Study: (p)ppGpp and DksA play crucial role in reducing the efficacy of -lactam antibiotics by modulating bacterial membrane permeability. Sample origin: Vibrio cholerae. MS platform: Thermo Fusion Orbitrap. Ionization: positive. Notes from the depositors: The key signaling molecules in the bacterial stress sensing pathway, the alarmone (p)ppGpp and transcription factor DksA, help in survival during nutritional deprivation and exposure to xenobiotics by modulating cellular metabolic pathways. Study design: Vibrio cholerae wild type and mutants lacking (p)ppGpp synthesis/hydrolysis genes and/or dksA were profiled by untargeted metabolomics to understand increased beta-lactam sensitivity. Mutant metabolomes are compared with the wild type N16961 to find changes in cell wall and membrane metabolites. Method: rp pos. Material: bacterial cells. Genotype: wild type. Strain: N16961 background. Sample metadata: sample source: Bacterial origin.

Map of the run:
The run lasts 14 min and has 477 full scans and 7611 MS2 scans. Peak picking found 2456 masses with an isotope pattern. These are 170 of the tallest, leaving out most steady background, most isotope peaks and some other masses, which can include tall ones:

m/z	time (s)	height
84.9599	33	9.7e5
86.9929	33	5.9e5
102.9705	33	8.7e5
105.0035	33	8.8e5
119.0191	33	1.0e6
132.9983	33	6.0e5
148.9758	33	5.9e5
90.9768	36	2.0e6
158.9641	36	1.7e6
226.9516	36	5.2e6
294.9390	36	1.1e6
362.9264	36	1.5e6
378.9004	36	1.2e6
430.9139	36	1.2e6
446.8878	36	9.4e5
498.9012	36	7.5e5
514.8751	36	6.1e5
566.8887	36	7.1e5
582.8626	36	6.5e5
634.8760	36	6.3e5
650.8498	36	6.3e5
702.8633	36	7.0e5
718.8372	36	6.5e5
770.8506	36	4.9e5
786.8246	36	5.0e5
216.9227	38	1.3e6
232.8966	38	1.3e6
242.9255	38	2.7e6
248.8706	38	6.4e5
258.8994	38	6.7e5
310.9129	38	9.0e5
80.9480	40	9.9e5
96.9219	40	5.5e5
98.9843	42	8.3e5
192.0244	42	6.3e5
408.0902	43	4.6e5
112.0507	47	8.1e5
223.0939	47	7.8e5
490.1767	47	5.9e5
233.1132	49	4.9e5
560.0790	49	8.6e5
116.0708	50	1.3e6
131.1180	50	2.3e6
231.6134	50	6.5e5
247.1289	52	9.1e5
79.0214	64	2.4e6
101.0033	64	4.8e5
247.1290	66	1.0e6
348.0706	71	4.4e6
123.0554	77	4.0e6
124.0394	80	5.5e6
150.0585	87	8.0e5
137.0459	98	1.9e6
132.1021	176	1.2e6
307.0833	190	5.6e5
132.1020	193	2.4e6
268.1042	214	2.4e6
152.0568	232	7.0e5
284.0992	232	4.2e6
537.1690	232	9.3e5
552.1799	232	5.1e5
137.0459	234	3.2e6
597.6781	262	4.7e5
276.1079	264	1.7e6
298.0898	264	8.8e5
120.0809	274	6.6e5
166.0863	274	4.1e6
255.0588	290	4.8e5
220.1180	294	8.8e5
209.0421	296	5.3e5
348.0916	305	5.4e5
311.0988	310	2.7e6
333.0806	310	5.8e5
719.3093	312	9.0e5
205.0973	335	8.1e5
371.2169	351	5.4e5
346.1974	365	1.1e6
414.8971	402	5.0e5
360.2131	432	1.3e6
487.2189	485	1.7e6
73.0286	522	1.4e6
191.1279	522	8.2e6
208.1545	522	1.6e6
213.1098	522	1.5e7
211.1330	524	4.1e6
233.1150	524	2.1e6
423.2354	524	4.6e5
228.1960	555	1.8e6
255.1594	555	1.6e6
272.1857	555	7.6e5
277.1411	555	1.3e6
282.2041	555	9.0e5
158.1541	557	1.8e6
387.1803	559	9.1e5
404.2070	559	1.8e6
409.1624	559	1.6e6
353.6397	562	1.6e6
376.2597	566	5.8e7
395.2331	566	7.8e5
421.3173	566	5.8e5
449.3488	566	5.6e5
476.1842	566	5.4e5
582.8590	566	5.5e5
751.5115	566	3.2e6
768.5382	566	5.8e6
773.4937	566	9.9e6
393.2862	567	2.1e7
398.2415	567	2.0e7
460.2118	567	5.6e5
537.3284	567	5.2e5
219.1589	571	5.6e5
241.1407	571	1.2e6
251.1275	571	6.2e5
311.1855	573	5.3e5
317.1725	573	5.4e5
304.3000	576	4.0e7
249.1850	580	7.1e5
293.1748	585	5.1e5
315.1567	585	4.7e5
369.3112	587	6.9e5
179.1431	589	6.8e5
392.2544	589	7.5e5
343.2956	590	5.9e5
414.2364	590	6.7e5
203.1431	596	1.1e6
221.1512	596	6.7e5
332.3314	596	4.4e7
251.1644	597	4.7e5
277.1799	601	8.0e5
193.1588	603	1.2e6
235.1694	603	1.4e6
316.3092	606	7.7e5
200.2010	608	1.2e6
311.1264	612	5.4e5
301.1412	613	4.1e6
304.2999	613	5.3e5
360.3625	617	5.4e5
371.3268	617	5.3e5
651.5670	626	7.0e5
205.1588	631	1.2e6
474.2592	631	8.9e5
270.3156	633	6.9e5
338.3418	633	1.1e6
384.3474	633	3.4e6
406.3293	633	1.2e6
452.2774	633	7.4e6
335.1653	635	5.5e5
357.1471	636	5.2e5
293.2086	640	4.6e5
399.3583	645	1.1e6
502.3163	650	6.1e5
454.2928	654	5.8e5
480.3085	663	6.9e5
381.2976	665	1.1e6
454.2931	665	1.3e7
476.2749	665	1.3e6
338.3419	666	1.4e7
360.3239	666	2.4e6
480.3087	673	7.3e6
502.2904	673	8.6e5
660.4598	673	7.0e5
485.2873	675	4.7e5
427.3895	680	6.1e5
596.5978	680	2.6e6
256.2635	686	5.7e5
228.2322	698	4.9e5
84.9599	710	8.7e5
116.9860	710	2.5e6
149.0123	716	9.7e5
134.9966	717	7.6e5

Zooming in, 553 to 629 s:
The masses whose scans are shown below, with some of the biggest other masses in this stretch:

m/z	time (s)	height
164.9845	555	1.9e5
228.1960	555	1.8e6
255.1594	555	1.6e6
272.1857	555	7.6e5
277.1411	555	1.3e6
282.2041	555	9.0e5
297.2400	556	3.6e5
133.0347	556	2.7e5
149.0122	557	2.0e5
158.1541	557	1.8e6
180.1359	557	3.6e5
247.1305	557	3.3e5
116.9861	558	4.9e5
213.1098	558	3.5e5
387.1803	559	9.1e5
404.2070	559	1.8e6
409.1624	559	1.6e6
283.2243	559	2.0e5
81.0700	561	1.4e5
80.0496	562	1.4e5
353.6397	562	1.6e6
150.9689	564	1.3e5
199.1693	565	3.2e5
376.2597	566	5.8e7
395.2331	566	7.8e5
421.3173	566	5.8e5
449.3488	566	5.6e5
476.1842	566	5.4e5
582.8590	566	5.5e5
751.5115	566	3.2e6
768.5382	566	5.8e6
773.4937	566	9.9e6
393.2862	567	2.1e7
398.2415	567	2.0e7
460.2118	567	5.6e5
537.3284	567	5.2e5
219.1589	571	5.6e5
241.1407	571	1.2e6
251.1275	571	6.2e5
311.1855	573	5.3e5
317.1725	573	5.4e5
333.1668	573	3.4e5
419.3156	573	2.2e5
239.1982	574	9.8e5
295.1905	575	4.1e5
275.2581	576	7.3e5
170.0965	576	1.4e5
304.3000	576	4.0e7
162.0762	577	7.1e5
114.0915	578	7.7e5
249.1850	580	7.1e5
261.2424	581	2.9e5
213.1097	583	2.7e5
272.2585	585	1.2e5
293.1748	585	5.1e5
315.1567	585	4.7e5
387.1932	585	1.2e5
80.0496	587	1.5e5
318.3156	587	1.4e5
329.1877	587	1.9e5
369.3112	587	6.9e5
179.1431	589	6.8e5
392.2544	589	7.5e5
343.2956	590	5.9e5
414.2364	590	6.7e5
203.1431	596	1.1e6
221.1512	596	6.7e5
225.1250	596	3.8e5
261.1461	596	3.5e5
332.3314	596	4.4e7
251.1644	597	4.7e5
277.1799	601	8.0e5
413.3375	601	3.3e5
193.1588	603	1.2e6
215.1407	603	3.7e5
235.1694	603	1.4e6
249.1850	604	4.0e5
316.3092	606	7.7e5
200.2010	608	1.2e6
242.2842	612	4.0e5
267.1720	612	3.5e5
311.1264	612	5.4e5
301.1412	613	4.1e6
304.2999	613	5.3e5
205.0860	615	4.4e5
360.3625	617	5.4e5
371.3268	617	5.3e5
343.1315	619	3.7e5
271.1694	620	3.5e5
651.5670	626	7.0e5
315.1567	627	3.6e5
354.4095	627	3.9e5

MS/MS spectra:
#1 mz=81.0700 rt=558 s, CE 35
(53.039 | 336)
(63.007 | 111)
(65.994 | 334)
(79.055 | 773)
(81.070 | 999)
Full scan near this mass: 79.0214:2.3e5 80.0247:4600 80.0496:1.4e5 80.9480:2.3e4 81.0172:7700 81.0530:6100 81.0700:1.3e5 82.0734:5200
Composition C6H9+; not identified further. A better scan would help confirm this.

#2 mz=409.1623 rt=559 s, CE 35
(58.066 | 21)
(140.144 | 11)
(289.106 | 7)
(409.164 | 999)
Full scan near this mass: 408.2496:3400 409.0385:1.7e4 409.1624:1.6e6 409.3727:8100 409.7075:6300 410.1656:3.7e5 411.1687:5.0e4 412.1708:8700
Composition C22H26NaO6+; not identified further. This ion alone may not settle the call.

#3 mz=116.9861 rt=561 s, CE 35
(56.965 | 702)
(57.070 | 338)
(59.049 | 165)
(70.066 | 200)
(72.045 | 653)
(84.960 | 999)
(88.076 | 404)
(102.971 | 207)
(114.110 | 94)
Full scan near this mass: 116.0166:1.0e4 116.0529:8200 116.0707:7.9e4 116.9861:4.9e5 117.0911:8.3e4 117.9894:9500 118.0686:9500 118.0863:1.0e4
Likely inorganic or metal-containing ion. A better scan would help confirm this. (p = 0.78)

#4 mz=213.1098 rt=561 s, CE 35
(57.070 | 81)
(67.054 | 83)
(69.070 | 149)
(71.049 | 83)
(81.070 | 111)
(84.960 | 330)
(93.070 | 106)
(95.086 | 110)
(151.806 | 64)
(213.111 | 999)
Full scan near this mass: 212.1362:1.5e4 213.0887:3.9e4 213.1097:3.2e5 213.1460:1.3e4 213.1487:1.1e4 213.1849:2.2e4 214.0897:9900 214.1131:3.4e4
Tentative composition C9H18NaO4+. (p = 0.60)

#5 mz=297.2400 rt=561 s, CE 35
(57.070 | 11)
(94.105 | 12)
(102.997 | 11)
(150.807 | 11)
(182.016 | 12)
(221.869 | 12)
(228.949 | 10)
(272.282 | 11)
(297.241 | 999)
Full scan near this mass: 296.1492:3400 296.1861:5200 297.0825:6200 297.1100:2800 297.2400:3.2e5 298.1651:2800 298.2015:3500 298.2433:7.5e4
Composition C16H34NaO3+; not identified further. This ion alone may not settle the call.

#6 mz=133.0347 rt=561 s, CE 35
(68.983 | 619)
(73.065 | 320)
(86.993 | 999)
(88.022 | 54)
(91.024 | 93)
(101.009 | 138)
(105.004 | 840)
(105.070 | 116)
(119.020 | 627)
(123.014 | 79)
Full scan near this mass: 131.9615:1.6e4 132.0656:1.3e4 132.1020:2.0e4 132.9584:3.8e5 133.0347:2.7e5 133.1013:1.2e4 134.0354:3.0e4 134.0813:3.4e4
Reads as magnesium adduct ion (MgC3H9O4+). (p = 0.97) The spectrum may be mixed.

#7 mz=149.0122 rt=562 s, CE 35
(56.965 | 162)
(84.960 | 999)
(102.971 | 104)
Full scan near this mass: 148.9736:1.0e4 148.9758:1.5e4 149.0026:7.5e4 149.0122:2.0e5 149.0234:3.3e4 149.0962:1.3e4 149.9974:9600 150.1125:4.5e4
Reads as calcium adduct ion (CaC3H9O4+). (p = 0.96)

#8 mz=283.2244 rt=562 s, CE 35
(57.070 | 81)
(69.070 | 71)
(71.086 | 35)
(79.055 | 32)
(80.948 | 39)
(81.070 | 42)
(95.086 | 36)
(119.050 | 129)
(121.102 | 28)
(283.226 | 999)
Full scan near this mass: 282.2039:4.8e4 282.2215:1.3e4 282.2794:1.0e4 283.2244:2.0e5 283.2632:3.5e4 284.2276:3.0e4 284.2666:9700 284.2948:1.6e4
C15H32NaO3+; most likely C15H32O3 as [M+Na]+. No structure assigned. (p = 0.90) Likely class: Organooxygen compounds. This ion alone may not settle the call.

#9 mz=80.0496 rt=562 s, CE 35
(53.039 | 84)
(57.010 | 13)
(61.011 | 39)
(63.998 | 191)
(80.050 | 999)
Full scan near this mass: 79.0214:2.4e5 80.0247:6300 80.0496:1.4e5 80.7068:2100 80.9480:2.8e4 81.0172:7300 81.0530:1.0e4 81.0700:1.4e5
Tentative composition C5H6N+.

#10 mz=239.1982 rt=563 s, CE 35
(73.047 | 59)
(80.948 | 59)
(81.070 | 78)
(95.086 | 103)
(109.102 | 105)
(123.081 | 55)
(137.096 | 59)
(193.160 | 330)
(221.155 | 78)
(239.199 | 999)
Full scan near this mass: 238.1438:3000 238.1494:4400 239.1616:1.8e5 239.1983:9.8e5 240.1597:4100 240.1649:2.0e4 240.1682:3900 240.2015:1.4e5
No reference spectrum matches. No confident formula.

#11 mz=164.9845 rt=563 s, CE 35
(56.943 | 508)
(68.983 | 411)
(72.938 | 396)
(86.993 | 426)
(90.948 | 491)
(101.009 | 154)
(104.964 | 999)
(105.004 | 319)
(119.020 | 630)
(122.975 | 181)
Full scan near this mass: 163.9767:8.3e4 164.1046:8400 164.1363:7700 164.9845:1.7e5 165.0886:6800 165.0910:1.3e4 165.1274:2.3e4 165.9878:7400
Likely inorganic or metal-containing ion. (p = 0.80)

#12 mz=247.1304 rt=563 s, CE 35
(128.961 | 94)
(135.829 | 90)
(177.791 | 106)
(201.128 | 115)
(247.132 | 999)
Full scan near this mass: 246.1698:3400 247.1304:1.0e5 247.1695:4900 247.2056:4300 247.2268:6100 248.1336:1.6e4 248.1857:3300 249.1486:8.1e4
Composition C13H20NaO3+; not identified further. This ion alone may not settle the call.

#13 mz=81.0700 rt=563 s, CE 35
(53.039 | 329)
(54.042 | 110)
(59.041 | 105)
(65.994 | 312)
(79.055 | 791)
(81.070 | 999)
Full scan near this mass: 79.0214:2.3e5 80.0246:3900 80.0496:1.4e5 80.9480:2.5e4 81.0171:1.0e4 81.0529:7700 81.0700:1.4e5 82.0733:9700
Tentative composition C6H9+.

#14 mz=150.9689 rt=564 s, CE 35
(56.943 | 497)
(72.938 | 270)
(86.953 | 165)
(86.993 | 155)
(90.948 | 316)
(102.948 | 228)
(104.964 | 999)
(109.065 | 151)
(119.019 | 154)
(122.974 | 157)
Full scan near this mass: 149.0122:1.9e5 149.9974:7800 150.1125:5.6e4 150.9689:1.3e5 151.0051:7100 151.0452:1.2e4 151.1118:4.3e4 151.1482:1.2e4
Likely inorganic or metal-containing ion. (p = 0.80)

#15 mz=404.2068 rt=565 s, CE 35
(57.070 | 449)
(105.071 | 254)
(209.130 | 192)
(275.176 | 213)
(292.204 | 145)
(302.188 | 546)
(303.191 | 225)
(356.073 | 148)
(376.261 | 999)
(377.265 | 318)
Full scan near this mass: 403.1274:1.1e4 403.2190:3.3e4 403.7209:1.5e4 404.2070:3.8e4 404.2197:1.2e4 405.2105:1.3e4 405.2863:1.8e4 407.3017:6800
Comes out with scan 2, and the two masses fit one molecule, C22H26O6, as [M+Na]+ there and [M+NH4]+ here. That would make the ion C22H30NO6+.

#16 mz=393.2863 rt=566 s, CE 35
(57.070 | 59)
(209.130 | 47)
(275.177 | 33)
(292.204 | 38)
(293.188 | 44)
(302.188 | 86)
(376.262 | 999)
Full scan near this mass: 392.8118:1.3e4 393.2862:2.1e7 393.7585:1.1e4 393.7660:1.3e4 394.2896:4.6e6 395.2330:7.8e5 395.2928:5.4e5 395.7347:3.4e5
Assigned ions: 376.262 C21H34N3O3+, 293.188 C16H25N2O3+, 209.130 C11H17N2O2+, 57.070 C4H9+. Tentatively CC(C)(C)C(=O)Nc1cc(NC(=O)C(C)(C)C)cc(NC(=O)C(C)(C)C)c1 (C21H33N3O3, [M+NH4]+). (p = 0.65). Likely class: Benzene and substituted derivatives.
Candidates for C21H33N3O3 [M+NH4]+, with the chance of each: CC(C)(C)C(=O)Nc1cc(NC(=O)C(C)(C)C)cc(NC(=O)C(C)(C)C)c1 65%; N-[3,5-bis(2-methylbutanoylamino)phenyl]-2-methylbutanamide, CCC(C)C(=O)Nc1cc(NC(=O)C(C)CC)cc(NC(=O)C(C)CC)c1 5%; not listed 30%

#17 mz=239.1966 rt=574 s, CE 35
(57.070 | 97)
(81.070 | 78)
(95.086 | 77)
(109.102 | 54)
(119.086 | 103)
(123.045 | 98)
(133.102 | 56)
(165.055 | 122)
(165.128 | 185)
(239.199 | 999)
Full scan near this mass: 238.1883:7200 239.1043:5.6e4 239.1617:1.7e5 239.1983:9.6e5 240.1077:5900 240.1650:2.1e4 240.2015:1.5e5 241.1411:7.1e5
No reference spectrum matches. No confident formula. Fragments with one fitting formula: 57.070 C4H9+.

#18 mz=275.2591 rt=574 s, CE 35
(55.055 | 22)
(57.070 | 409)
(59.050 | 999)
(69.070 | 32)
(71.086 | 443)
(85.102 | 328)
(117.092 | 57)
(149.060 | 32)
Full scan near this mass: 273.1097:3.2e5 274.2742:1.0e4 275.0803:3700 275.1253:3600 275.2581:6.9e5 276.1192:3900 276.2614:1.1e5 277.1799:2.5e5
Assigned product ions: 71.086 C5H11+, 59.050 C3H7O+. C16H35O3+; most likely C16H34O3 as [M+H]+. No structure assigned. (p = 0.99).
Candidates for C16H34O3 [M+H]+, with the chance of each: 1-(1-decoxypropan-2-yloxy)propan-2-ol, CCCCCCCCCCOCC(C)OCC(C)O 11%; CC(C)CCCC(C)CCOCC(C)OCC(C)O (in silico) 8%; not listed 81%

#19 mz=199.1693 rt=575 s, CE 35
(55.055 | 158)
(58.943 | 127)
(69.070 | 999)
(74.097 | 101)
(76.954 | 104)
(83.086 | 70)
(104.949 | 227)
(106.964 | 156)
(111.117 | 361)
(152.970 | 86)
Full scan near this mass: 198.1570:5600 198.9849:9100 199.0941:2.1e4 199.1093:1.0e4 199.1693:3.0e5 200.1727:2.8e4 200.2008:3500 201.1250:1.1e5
Assigned product ions: 111.117 C8H15+, 83.086 C6H11+, 69.070 C5H9+, 55.055 C4H7+. Composition C12H23O2+; not identified further. (p = 1.00)

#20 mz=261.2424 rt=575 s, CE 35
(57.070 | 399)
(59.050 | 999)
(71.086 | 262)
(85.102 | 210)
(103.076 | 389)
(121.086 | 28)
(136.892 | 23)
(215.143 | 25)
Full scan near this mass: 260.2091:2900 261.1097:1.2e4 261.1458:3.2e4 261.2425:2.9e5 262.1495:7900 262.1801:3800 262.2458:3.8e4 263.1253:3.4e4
Fragment formulas: 59.050 C3H7O+, 57.070 C4H9+. C15H33O3+; most likely C15H32O3 as [M+H]+. No structure assigned. (p = 0.97). Likely class: Organooxygen compounds.
Candidates for C15H32O3 [M+H]+, with the chance of each: 1-[2-(2-methoxyethoxy)ethoxy]decane, CCCCCCCCCCOCCOCCOC 45%; not listed 55%

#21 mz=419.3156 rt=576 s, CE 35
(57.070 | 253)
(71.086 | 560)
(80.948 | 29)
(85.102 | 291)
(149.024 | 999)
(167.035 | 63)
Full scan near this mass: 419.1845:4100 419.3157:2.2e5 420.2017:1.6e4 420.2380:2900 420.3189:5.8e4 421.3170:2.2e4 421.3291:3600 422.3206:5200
Fragment formulas: 149.024 C8H5O3+, 85.102 C6H13+, 71.086 C5H11+. Level 4: C26H42O4 | [M+H]+.

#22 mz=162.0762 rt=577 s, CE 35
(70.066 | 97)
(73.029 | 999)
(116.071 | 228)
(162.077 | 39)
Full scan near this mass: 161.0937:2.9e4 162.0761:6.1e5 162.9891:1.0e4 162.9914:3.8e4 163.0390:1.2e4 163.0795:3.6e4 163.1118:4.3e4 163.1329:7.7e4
Fragments: 116.071 C5H10NO2+, 73.029 C3H5O2+, 70.066 C4H8N+. Composition C6H12NO4+; not identified further. (p = 0.99)

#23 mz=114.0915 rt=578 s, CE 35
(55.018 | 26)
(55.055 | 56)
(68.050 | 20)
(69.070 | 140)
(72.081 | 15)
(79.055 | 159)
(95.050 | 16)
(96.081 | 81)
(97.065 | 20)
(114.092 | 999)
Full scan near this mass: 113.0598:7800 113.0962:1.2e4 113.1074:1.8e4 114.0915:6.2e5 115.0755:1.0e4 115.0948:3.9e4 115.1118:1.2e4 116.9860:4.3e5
Fragment formulas: 96.081 C6H10N+, 79.055 C6H7+, 69.070 C5H9+, 55.055 C4H7+. Composition C6H12NO+; not identified further. (p = 1.00)

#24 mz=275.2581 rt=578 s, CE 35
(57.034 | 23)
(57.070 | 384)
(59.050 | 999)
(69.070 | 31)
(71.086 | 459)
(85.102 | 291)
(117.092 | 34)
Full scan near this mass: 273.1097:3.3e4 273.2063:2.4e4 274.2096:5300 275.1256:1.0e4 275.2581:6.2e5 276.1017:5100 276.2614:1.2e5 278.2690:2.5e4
Fragments: 85.102 C6H13+, 71.086 C5H11+, 59.050 C3H7O+, 57.070 C4H9+. C16H35O3+; most likely C16H34O3 as [M+H]+. No structure assigned. (p = 0.99).
Candidates for C16H34O3 [M+H]+, with the chance of each: 1-(1-decoxypropan-2-yloxy)propan-2-ol, CCCCCCCCCCOCC(C)OCC(C)O 11%; CC(C)CCCC(C)CCOCC(C)OCC(C)O (in silico) 8%; not listed 81%

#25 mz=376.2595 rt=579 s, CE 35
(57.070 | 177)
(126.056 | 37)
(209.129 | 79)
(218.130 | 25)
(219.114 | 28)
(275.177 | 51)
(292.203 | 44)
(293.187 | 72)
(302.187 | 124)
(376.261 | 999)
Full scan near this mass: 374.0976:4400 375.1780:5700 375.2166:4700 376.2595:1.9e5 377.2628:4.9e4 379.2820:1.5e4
This mass peaks at the same time as that of scan 16, and together they fit one molecule, C21H33N3O3, as [M+NH4]+ there and [M+H]+ here. That would make the ion C21H34N3O3+.

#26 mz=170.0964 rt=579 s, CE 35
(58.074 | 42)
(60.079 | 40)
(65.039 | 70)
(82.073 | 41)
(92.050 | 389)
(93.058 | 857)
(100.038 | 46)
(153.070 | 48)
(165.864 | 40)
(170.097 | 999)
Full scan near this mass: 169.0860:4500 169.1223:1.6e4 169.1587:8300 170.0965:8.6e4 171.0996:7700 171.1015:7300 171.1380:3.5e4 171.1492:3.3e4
Composition C12H12N+; not identified further. (p = 1.00) Likely class: Benzene and substituted derivatives.

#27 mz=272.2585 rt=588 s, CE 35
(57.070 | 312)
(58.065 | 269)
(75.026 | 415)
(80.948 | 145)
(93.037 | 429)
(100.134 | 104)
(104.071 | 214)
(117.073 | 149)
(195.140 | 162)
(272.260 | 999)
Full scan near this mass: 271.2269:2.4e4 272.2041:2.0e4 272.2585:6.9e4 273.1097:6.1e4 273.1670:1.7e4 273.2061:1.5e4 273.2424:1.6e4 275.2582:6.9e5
Fragment formulas: 58.065 C3H8N+, 57.070 C4H9+. Tentative composition C16H34NO2+.

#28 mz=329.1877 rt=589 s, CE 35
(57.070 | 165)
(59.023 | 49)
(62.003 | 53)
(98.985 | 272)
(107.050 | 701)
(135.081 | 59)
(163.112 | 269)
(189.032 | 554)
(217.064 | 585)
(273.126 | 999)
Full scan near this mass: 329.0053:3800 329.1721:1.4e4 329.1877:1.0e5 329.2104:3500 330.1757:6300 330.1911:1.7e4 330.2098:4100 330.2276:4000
Fragments: 273.126 C13H22O4P+, 217.064 C9H14O4P+, 107.050 C7H7O+. Tentatively CCOP(=O)(O)Cc1cc(C(C)(C)C)c(O)c(C(C)(C)C)c1 (C17H29O4P, [M+H]+). (p = 0.55). Likely class: Benzene and substituted derivatives.
Candidates for C17H29O4P [M+H]+, with the chance of each: CCOP(=O)(O)Cc1cc(C(C)(C)C)c(O)c(C(C)(C)C)c1 55%; 2,6-ditert-butyl-4-(dimethoxyphosphorylmethyl)phenol, COP(=O)(Cc1cc(C(C)(C)C)c(O)c(C(C)(C)C)c1)OC 4%; not listed 41%

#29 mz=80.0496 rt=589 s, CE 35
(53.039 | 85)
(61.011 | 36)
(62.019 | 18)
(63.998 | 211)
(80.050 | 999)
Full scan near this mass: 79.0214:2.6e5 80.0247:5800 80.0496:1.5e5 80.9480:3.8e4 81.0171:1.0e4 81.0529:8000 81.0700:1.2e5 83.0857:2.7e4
Tentative composition C5H6N+.

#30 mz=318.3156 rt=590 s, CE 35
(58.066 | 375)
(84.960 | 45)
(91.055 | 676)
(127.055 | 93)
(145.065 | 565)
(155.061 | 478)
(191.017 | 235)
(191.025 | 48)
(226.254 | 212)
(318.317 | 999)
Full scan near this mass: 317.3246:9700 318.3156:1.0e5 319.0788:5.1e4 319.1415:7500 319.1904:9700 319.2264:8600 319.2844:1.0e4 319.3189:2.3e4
Fragment formulas: 226.254 C15H32N+, 91.055 C7H7+, 58.066 C3H8N+. Likely Benzalkonium, CCCCCCCCCCCCC[N+](C)(C)Cc1ccccc1 or a close isomer (C22H40N, [M]+).

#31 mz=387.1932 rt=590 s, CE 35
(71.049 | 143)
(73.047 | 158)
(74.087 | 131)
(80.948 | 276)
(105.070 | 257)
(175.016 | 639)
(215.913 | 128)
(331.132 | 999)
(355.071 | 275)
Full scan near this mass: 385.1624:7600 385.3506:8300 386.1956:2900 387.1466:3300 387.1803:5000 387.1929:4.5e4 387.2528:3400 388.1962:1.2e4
Tentative composition C21H27N2O5+. A better scan would help confirm this. (p = 0.69)

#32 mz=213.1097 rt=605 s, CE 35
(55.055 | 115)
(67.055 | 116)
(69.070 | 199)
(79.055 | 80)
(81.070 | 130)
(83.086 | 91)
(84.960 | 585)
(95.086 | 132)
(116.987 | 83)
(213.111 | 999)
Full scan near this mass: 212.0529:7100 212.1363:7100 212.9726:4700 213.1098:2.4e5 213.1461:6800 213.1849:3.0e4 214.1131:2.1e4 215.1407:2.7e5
Fragments: 95.086 C7H11+, 81.070 C6H9+, 69.070 C5H9+. Tentative composition C9H18NaO4+.

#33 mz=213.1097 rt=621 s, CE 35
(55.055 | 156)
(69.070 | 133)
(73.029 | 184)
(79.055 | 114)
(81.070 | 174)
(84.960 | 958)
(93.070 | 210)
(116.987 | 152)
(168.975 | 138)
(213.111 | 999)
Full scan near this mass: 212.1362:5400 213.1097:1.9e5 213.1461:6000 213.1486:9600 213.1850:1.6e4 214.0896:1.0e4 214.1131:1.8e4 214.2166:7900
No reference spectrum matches. No confident formula. Fragments with one fitting formula: 73.029 C3H5O2+, 69.070 C5H9+, 55.055 C4H7+.

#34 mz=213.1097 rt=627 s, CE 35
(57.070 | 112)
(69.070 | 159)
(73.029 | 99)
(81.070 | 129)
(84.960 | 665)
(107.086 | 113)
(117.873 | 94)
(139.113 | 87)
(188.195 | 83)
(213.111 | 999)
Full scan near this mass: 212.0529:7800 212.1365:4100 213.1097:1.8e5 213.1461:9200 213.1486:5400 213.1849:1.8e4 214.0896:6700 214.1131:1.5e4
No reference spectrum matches. No confident formula. Fragments with one fitting formula: 73.029 C3H5O2+, 69.070 C5H9+, 57.070 C4H9+.

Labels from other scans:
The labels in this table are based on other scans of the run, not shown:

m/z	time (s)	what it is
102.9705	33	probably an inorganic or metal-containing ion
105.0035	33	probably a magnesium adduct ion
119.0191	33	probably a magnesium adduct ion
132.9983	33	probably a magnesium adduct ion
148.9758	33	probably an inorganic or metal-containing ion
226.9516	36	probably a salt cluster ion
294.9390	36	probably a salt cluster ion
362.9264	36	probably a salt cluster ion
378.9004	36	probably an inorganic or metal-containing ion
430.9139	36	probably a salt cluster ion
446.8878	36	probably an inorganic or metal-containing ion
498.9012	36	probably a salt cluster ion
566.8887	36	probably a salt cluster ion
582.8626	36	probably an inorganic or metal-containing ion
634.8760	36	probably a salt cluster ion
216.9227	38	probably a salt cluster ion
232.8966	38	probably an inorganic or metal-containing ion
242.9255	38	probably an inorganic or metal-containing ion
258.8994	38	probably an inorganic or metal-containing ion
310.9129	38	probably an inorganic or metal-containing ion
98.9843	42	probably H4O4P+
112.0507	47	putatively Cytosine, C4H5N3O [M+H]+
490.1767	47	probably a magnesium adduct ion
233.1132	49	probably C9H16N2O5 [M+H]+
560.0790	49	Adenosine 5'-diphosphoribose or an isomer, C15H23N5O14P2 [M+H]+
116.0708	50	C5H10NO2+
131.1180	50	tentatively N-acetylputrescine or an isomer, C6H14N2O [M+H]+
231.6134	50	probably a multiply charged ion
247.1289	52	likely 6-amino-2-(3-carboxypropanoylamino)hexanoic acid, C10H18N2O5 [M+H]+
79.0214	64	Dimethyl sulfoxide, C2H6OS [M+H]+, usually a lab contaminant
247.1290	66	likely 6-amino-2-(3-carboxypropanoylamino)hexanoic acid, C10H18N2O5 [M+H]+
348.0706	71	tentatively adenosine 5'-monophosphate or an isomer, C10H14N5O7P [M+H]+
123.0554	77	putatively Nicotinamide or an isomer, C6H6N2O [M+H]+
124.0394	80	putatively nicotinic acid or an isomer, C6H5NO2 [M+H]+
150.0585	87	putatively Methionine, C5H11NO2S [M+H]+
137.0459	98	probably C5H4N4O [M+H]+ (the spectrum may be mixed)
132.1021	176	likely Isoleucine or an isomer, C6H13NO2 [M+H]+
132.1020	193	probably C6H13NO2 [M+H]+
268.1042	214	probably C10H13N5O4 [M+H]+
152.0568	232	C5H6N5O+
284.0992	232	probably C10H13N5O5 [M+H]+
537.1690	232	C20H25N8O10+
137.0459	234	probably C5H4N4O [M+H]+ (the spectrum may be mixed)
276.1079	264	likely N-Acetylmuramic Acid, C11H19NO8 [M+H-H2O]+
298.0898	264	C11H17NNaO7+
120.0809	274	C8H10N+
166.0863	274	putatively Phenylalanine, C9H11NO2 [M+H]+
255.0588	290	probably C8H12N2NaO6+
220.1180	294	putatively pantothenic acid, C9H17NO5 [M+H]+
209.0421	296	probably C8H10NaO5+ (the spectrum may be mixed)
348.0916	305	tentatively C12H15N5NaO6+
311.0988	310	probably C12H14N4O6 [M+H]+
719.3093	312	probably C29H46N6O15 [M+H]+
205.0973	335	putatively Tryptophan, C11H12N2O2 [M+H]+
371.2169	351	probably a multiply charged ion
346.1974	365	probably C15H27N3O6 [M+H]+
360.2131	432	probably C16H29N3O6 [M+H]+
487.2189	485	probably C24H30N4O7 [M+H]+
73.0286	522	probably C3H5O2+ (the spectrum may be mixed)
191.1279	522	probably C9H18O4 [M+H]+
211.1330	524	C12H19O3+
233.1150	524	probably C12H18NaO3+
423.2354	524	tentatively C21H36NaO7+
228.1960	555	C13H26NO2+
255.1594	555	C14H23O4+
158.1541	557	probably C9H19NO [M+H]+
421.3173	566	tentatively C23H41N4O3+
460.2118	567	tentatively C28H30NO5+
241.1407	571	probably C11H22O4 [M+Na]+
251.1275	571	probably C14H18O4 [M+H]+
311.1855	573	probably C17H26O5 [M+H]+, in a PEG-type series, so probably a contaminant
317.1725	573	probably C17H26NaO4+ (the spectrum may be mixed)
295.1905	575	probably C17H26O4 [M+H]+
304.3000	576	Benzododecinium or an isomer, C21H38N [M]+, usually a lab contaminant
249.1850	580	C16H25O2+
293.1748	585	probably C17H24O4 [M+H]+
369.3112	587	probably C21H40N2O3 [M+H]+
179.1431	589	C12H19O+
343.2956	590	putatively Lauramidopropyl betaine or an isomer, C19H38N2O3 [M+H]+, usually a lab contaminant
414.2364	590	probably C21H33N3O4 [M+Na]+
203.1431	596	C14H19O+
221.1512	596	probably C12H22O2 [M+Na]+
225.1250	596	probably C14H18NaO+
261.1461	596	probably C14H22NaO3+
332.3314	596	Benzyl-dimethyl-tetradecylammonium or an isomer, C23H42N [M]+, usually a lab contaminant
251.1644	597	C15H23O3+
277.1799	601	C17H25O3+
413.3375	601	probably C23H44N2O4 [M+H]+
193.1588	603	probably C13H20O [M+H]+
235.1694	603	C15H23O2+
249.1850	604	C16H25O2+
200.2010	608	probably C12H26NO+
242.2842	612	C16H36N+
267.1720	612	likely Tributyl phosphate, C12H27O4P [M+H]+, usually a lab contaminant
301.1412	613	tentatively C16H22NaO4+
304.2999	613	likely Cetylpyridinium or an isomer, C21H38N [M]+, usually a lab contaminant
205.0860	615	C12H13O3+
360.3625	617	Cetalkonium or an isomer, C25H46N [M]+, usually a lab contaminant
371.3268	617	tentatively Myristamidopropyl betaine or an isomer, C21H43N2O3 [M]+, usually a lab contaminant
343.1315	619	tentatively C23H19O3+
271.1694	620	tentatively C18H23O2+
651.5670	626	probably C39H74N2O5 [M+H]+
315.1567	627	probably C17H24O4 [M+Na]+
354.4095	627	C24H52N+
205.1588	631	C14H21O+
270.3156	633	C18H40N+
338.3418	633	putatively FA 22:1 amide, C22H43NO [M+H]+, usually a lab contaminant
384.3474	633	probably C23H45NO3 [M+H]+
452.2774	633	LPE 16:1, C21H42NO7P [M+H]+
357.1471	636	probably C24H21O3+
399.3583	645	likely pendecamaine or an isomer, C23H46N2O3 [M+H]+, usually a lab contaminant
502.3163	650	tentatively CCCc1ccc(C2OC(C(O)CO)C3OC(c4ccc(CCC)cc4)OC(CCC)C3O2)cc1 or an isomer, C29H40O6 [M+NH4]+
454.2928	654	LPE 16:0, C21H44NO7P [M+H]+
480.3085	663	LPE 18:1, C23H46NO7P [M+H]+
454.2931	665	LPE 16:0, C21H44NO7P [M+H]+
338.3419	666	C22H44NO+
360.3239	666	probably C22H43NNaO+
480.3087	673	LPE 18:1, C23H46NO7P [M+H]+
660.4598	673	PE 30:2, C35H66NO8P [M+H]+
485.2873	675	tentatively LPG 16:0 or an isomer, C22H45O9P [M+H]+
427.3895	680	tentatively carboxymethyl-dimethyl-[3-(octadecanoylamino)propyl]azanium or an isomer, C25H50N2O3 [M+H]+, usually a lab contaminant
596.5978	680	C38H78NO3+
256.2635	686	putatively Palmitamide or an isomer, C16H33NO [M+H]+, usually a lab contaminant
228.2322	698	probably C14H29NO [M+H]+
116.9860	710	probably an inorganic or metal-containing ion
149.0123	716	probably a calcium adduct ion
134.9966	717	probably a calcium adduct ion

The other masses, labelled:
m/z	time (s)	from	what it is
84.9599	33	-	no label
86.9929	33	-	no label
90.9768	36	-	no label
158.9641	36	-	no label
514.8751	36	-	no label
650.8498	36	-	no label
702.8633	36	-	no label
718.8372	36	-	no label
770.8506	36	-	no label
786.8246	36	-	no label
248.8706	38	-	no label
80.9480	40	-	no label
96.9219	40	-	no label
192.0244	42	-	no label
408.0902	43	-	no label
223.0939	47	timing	probably [2M+H]+ of the molecule that gives 112.0507 (putatively Cytosine)
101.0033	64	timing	probably [M+Na]+ of the molecule that gives 79.0214 (Dimethyl sulfoxide), usually a lab contaminant
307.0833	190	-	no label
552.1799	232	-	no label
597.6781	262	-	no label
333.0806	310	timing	probably [M+Na]+ of the molecule that gives 311.0988 (C12H14N4O6)
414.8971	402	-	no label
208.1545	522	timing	probably [M+NH4]+ of the molecule that gives 191.1279 (C9H18O4)
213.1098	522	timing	probably [M+Na]+ of the molecule that gives 191.1279 (C9H18O4)
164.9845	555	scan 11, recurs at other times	probably an inorganic or metal-containing ion (perhaps background, or a peak's tail)
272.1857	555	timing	probably [M+NH4]+ of the molecule that gives 255.1594 (C14H22O4)
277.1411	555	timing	probably [M+Na]+ of the molecule that gives 255.1594 (C14H22O4)
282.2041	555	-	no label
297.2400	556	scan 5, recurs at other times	probably C16H34NaO3+ (perhaps background, or a peak's tail)
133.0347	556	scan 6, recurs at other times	probably a magnesium adduct ion (perhaps background, or a peak's tail)
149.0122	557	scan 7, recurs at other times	probably a calcium adduct ion (perhaps background, or a peak's tail)
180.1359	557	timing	probably [M+Na]+ of the molecule that gives 158.1541 (C9H19NO)
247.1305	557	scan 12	probably C13H20NaO3+
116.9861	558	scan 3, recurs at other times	probably an inorganic or metal-containing ion (perhaps background, or a peak's tail)
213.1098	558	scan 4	tentatively C9H18NaO4+
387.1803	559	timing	probably [M+H]+ of the molecule that gives 404.2070 (C22H26O6)
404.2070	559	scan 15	probably C22H30NO6+, which with 387.1803 and 409.1624 fits [M+NH4]+ of C22H26O6
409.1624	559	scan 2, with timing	probably [M+Na]+ of the molecule that gives 404.2070 (C22H26O6)
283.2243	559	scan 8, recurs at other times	probably C15H32O3 [M+Na]+ (perhaps background, or a peak's tail)
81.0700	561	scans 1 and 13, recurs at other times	probably C6H9+ (perhaps background, or a peak's tail)
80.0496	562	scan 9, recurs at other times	tentatively C5H6N+ (perhaps background, or a peak's tail)
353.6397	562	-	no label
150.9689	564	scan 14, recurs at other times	probably an inorganic or metal-containing ion (perhaps background, or a peak's tail)
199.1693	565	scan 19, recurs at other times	C12H23O2+ (perhaps background, or a peak's tail)
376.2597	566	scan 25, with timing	probably [M+H]+ of the molecule that gives 393.2862 (C21H33N3O3), usually a lab contaminant
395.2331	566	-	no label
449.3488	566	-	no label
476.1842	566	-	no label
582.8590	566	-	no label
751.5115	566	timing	probably [2M+H]+ of the molecule that gives 393.2862 (C21H33N3O3), usually a lab contaminant
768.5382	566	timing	probably [2M+NH4]+ of the molecule that gives 393.2862 (C21H33N3O3), usually a lab contaminant
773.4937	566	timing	probably [2M+Na]+ of the molecule that gives 393.2862 (C21H33N3O3), usually a lab contaminant
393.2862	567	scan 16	tentatively CC(C)(C)C(=O)Nc1cc(NC(=O)C(C)(C)C)cc(NC(=O)C(C)(C)C)c1, C21H33N3O3 [M+NH4]+, usually a lab contaminant
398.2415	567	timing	probably [M+Na]+ of the molecule that gives 393.2862 (C21H33N3O3), usually a lab contaminant
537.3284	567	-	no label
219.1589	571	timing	probably [M+H]+ of the molecule that gives 241.1407 (C11H22O4)
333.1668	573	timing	probably [M+Na]+ of the molecule that gives 311.1855 (C17H26O5), in a PEG-type series, so probably a contaminant
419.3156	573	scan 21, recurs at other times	probably C26H42O4 [M+H]+ (perhaps background, or a peak's tail)
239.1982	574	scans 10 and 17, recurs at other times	no label (perhaps background, or a peak's tail)
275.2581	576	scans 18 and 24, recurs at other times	probably C16H34O3 [M+H]+ (perhaps background, or a peak's tail)
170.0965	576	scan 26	C12H12N+
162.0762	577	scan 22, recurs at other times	C6H12NO4+ (perhaps background, or a peak's tail)
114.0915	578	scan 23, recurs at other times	C6H12NO+ (perhaps background, or a peak's tail)
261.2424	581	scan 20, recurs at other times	probably C15H32O3 [M+H]+ (perhaps background, or a peak's tail)
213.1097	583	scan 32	tentatively C9H18NaO4+
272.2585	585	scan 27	tentatively C16H34NO2+
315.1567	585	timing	probably [M+Na]+ of the molecule that gives 293.1748 (C17H24O4)
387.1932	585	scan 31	tentatively C21H27N2O5+
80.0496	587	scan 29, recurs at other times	tentatively C5H6N+ (perhaps background, or a peak's tail)
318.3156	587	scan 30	likely Benzalkonium or an isomer, C22H40N [M]+, usually a lab contaminant
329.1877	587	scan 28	tentatively CCOP(=O)(O)Cc1cc(C(C)(C)C)c(O)c(C(C)(C)C)c1, C17H29O4P [M+H]+
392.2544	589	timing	probably [M+H]+ of the molecule that gives 414.2364 (C21H33N3O4)
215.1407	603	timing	probably [M+Na]+ of the molecule that gives 193.1588 (C13H20O)
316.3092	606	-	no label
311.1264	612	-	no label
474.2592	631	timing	probably [M+Na]+ of the molecule that gives 452.2774 (LPE 16:1)
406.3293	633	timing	probably [M+Na]+ of the molecule that gives 384.3474 (C23H45NO3)
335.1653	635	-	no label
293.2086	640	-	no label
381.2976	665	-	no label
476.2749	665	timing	probably [M+Na]+ of the molecule that gives 454.2931 (LPE 16:0)
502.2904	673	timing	probably [M+Na]+ of the molecule that gives 480.3087 (LPE 18:1)
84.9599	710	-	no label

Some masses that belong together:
- At 47 s, 2 masses probably come from one molecule, putatively Cytosine (C4H5N3O): 112.0507 [M+H]+ and 223.0939 [2M+H]+.
- At 64 s, 2 masses probably come from one molecule, Dimethyl sulfoxide (C2H6OS), usually a lab contaminant: 79.0214 [M+H]+ and 101.0033 [M+Na]+.
- At 310 s, 2 masses probably come from one molecule, C12H14N4O6: 311.0988 [M+H]+ and 333.0806 [M+Na]+.
- At 522 s, 3 masses probably come from one molecule, C9H18O4: 191.1279 [M+H]+, 213.1098 [M+Na]+ and 208.1545 [M+NH4]+.
- At 555 s, 3 masses probably come from one molecule, C14H22O4: 255.1594 [M+H]+, 277.1411 [M+Na]+ and 272.1857 [M+NH4]+.
- At 557 s, 2 masses probably come from one molecule, C9H19NO: 158.1541 [M+H]+ and 180.1359 [M+Na]+.
- At 559 s, 3 masses probably come from one molecule, C22H26O6: 404.2070 [M+NH4]+, 387.1803 [M+H]+ and 409.1624 [M+Na]+.
- At 567 s, 6 masses probably come from one molecule, tentatively CC(C)(C)C(=O)Nc1cc(NC(=O)C(C)(C)C)cc(NC(=O)C(C)(C)C)c1 (C21H33N3O3), usually a lab contaminant: 393.2862 [M+NH4]+, 376.2597 [M+H]+, 398.2415 [M+Na]+, 751.5115 [2M+H]+, 773.4937 [2M+Na]+ and 768.5382 [2M+NH4]+.
- At 571 s, 2 masses probably come from one molecule, C11H22O4: 241.1407 [M+Na]+ and 219.1589 [M+H]+.
- At 573 s, 2 masses probably come from one molecule, C17H26O5, in a PEG-type series, so probably a contaminant: 311.1855 [M+H]+ and 333.1668 [M+Na]+.
- At 585 s, 2 masses probably come from one molecule, C17H24O4: 293.1748 [M+H]+ and 315.1567 [M+Na]+.
- At 590 s, 2 masses probably come from one molecule, C21H33N3O4: 414.2364 [M+Na]+ and 392.2544 [M+H]+.
- At 603 s, 2 masses probably come from one molecule, C13H20O: 193.1588 [M+H]+ and 215.1407 [M+Na]+.
- At 633 s, 2 masses probably come from one molecule, LPE 16:1 (C21H42NO7P): 452.2774 [M+H]+ and 474.2592 [M+Na]+.
- At 633 s, 2 masses probably come from one molecule, C23H45NO3: 384.3474 [M+H]+ and 406.3293 [M+Na]+.
- At 665 s, 2 masses probably come from one molecule, LPE 16:0 (C21H44NO7P): 454.2931 [M+H]+ and 476.2749 [M+Na]+.
- At 673 s, 2 masses probably come from one molecule, LPE 18:1 (C23H46NO7P): 480.3087 [M+H]+ and 502.2904 [M+Na]+.